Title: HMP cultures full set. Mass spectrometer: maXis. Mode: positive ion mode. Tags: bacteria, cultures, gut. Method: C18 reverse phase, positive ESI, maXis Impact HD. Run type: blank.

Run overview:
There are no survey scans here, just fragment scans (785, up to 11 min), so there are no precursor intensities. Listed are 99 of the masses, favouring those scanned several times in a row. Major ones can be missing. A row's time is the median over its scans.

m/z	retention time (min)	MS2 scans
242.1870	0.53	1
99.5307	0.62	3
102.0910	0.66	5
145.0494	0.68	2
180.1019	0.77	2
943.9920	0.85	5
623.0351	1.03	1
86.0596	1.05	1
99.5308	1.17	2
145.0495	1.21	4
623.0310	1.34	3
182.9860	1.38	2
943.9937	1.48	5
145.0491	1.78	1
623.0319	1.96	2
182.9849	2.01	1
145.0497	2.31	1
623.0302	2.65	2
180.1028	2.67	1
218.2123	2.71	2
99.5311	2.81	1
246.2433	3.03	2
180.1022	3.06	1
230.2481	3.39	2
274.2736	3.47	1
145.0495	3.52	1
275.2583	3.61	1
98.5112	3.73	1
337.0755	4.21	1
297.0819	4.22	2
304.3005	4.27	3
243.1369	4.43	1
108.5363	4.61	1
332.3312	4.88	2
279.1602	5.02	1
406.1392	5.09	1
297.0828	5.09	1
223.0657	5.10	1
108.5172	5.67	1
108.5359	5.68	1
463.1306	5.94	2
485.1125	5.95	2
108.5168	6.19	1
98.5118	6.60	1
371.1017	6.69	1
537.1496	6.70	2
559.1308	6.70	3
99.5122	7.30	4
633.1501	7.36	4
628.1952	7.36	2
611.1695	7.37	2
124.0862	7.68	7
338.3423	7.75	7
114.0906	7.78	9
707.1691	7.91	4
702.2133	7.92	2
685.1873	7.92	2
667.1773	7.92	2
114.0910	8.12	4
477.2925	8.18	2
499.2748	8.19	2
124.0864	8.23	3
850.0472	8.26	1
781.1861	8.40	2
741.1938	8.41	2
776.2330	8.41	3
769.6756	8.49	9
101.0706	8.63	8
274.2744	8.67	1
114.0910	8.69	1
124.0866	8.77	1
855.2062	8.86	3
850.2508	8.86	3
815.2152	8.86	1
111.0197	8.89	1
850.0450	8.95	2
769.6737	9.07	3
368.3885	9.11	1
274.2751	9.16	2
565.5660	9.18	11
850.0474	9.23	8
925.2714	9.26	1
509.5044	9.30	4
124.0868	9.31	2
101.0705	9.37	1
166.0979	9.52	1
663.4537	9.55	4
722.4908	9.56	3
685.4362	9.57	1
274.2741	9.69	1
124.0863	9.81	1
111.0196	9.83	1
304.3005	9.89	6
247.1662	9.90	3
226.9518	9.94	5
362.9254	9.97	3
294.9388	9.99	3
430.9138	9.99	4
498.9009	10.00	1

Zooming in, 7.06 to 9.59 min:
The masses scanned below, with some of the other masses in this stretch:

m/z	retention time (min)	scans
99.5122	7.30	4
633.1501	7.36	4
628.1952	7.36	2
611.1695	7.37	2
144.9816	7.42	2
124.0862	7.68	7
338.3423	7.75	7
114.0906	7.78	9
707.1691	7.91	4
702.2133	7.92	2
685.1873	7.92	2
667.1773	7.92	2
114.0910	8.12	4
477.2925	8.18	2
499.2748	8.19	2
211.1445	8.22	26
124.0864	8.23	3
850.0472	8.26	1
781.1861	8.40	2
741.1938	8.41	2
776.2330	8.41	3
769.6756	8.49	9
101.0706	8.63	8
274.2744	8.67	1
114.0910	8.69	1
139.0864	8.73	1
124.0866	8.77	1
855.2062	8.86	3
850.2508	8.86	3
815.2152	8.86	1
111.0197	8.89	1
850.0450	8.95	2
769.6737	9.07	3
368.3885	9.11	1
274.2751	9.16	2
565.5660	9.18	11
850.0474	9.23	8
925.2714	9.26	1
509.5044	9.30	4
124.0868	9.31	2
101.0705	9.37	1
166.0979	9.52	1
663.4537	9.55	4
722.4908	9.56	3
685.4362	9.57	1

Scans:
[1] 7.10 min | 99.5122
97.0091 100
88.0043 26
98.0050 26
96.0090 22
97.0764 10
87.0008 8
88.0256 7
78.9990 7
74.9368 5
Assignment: No confident match or formula.

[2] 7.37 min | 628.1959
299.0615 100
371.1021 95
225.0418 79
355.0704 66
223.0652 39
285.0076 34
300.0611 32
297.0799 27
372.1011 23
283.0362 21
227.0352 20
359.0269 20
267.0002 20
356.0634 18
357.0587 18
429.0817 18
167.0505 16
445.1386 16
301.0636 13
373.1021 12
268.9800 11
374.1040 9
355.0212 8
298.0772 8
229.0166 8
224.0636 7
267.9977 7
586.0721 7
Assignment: Likely siloxane background ion. This scan alone may not settle the call.

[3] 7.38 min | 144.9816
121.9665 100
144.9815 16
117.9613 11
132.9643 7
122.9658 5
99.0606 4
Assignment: Likely inorganic or metal-containing ion. This scan alone may not settle the call.

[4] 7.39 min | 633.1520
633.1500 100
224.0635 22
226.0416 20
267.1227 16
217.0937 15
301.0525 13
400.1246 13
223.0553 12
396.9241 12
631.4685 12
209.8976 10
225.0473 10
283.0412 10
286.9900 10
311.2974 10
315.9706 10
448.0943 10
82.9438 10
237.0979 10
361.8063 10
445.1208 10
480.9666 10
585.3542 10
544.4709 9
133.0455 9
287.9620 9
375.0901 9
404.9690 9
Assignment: Tentative formulas, best first: C35H25N2O10+ 0.31.

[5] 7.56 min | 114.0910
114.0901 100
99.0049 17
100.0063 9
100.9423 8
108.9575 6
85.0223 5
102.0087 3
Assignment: Ion formula probably C6H12NO+.

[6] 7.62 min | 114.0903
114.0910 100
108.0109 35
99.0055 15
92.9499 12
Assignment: The ion is C6H12NO+. This scan alone may not settle the call.

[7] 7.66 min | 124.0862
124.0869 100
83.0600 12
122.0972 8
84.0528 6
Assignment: Ion formula probably C6H10N3+.

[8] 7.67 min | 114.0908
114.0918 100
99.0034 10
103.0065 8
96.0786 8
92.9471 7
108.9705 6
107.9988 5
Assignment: Ion formula probably C6H12NO+. This scan alone may not settle the call.

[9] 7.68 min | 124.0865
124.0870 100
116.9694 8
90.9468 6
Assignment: Ion formula probably C6H10N3+. This scan alone may not settle the call.

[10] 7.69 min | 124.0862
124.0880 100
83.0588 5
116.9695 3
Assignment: The ion is C6H10N3+. This scan alone may not settle the call.

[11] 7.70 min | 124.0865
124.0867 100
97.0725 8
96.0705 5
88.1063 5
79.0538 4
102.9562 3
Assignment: C6H10N3+; most likely C6H9N3 as [M+H]+. No structure assigned.

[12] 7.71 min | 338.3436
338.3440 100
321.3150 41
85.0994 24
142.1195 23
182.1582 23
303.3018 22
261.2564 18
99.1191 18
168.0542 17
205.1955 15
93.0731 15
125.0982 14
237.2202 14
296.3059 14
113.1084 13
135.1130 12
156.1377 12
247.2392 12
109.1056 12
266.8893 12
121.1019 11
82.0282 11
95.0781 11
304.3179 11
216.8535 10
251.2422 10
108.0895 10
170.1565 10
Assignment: Precursor loses NH3 to 321.3150. Low-mass fragments fit 121.1019 C9H13+, 82.0282 C4H4NO+.

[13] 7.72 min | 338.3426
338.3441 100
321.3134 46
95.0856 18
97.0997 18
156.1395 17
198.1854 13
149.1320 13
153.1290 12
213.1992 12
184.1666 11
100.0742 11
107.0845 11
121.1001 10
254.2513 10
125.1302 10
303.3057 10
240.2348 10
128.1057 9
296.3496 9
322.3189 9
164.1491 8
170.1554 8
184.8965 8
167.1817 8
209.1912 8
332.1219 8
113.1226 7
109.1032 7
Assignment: Precursor loses H2O + NH3 to 303.3057. Tentative formulas, best first: C22H44NO+ 0.89. The first would be C22H43NO as [M+H]+. Assuming C22H44NO+: fragment formulas: 321.3134 C22H41O+, 303.3057 C22H39+, 198.1854 C12H24NO+, 149.1320 C11H17+, 128.1057 C7H14NO+, 121.1001 C9H13+, 107.0845 C8H11+, 100.0742 C5H10NO+, 97.0997 C7H13+, 95.0856 C7H11+.

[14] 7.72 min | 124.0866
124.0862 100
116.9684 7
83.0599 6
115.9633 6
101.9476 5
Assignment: The ion is C6H10N3+. This scan alone may not settle the call.

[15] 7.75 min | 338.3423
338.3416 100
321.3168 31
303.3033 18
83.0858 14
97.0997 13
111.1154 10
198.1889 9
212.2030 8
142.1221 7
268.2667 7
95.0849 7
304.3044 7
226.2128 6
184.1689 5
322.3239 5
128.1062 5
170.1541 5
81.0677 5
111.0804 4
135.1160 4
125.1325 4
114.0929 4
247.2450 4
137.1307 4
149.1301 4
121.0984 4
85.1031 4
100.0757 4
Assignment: The ion is C22H44NO+. Class: Fatty Acyls.
Peak formulas, by exact mass: 83.0858 C6H11+; 95.0849 C7H11+; 97.0997 C7H13+; 100.0757 C5H10NO+; 111.0804 C7H11O+; 111.1154 C8H15+; 125.1325 C9H17+; 128.1062 C7H14NO+; 135.1160 C10H15+; 142.1221 C8H16NO+; 170.1541 C10H20NO+; 184.1689 C11H22NO+; 303.3033 C22H39+ (H2O + NH3 lost); 338.3416 precursor

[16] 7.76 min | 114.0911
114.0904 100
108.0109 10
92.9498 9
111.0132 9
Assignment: The ion is C6H12NO+. Possibly formed in the source.

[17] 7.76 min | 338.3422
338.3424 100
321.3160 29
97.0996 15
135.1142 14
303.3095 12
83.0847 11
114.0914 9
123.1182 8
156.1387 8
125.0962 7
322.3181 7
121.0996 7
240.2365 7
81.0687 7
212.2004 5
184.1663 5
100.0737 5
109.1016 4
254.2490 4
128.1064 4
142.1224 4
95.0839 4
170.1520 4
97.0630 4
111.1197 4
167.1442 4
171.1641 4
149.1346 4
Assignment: C22H44NO+; most likely C22H43NO as [M+H]+. No structure assigned.

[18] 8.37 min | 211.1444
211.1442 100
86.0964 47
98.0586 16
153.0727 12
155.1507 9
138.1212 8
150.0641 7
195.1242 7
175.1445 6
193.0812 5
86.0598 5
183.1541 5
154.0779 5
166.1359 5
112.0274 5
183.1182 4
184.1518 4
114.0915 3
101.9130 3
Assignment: The ion is C11H19N2O2+.
Peak formulas, by exact mass: 86.0598 C4H8NO+; 86.0964 C5H12N+; 98.0586 C5H8NO+; 114.0915 C6H12NO+ (C5H7NO lost); 195.1242 C11H17NO2+•; 211.1442 precursor
Ranked candidates for C11H18N2O2 [M+H]+: Cyclo(proline-leucine), CC(C)CC1NC(=O)C2CCCN2C1=O (0.09); CCCCC1NC(=O)C2CCCN2C1=O (0.04); not listed (0.87)

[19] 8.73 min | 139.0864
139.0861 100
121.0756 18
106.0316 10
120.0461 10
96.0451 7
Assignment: C7H11N2O+; most likely C7H10N2O as [M+H]+. No structure assigned.
Peak formulas, by exact mass: 96.0451 C5H6NO+ (C2H5N lost); 121.0756 C7H9N2+ (H2O lost); 139.0861 precursor
Ranked candidates for C7H10N2O [M+H]+: 2-(pyridin-2-ylamino)ethanol, OCCNc1ccccn1 (0.18); 5,6-diaminobicyclo[2.2.1]hepta-2,4-dien-1-ol, NC1=C2C=CC(O)(C2)C1N (0.06); (5-cyclopropyl-1H-imidazol-2-yl)methanol, OCc1ncc(C2CC2)[nH]1 (0.04); not listed (0.72)

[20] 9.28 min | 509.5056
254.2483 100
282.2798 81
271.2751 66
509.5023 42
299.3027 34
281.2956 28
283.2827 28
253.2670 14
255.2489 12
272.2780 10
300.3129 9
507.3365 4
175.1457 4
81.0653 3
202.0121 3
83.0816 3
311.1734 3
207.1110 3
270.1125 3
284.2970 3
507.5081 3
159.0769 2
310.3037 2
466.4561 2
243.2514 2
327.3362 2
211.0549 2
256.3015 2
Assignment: C32H65N2O2+; most likely C32H64N2O2 as [M+H]+. No structure assigned. Class: Fatty Acyls.
Peak formulas, by exact mass: 254.2483 C16H32NO+; 271.2751 C16H35N2O+; 281.2956 C18H37N2+; 282.2798 C18H36NO+; 299.3027 C18H39N2O+; 509.5023 precursor
Ranked candidates for C32H64N2O2 [M+H]+: N-[2-(tetradecanoylamino)ethyl]hexadecanamide, CCCCCCCCCCCCCCCC(=O)NCCNC(=O)CCCCCCCCCCCCC (0.50); not listed (0.50)

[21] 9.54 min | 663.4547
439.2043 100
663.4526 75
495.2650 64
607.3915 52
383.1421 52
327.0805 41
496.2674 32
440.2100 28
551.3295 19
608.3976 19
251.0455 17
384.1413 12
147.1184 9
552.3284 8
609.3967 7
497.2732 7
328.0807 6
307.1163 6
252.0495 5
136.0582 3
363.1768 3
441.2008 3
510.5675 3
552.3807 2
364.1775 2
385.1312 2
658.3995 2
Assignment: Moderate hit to Tris(2,4-di-tert-butylphenyl)phosphate, CC(C)(C)c1ccc(OP(=O)(Oc2ccc(C(C)(C)C)cc2C(C)(C)C)Oc2ccc(C(C)(C)C)cc2C(C)(C)C)c(C(C)(C)C)c1; C42H63O4P as [M+H]+. The formula is firmer than the structure. (Organic acids and derivatives / Organic phosphoric acids and derivatives).
Peak formulas, by exact mass: 383.1421 C22H24O4P+; 439.2043 C26H32O4P+; 495.2650 C30H40O4P+; 551.3295 C34H48O4P+; 607.3915 C38H56O4P+ (C4H8 lost); 663.4526 precursor

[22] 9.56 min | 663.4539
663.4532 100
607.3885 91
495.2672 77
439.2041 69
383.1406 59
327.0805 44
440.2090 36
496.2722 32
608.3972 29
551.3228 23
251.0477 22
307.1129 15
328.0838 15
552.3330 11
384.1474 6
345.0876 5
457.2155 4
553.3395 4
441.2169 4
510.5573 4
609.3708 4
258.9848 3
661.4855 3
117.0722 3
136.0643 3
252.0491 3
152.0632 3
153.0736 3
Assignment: Tentative: Tris(2,4-di-tert-butylphenyl)phosphate (C42H63O4P, [M+H]+), CC(C)(C)c1ccc(OP(=O)(Oc2ccc(C(C)(C)C)cc2C(C)(C)C)Oc2ccc(C(C)(C)C)cc2C(C)(C)C)c(C(C)(C)C)c1, or a close isomer.
Peak formulas, by exact mass: 383.1406 C22H24O4P+; 439.2041 C26H32O4P+; 440.2090 C26H33O4P+•; 495.2672 C30H40O4P+; 552.3330 C34H49O4P+•; 553.3395 C34H50O4P+; 607.3885 C38H56O4P+ (C4H8 lost); 608.3972 C38H57O4P+•; 663.4532 precursor

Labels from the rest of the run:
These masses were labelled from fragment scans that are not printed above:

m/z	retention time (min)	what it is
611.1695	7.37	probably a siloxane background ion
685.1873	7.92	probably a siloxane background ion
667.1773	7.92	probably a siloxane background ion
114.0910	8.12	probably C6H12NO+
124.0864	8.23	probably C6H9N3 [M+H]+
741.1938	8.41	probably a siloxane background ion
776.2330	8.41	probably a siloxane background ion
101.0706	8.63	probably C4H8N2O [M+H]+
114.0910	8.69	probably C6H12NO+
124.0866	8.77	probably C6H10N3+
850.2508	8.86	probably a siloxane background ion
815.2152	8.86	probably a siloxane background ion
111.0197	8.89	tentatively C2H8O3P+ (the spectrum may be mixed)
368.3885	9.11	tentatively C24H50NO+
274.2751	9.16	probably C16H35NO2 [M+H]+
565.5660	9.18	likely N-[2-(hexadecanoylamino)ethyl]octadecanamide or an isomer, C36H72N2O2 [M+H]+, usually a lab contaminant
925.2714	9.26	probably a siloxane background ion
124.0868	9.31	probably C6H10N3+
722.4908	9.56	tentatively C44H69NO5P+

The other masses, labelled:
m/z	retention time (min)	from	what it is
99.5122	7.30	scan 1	unknown
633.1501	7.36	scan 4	unknown
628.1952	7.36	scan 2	probably a siloxane background ion
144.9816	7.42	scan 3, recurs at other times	probably an inorganic or metal-containing ion (perhaps background, or a peak's tail)
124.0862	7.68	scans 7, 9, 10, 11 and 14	probably C6H9N3 [M+H]+
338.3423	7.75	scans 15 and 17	probably C22H43NO [M+H]+
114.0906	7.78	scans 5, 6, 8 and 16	tentatively C6H12NO+
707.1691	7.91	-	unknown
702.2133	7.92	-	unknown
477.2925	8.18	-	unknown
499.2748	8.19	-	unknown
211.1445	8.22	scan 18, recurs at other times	C11H19N2O2+ (perhaps background, or a peak's tail)
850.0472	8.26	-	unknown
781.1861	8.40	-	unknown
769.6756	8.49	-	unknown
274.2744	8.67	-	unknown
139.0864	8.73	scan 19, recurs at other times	probably C7H10N2O [M+H]+ (perhaps background, or a peak's tail)
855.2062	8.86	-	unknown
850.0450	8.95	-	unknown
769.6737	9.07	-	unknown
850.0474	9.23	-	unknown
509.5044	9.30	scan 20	probably C32H64N2O2 [M+H]+
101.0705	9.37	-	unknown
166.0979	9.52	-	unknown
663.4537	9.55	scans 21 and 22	tentatively Tris(2,4-di-tert-butylphenyl)phosphate or an isomer, C42H63O4P [M+H]+, usually a lab contaminant
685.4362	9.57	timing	probably [M+Na]+ of the molecule that gives 663.4537 (tentatively Tris(2,4-di-tert-butylphenyl)phosphate or an isomer), usually a lab contaminant

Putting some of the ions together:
- At 9.55 min, 2 masses probably come from one molecule, tentatively Tris(2,4-di-tert-butylphenyl)phosphate or an isomer (C42H63O4P), usually a lab contaminant: 663.4537 [M+H]+ and 685.4362 [M+Na]+.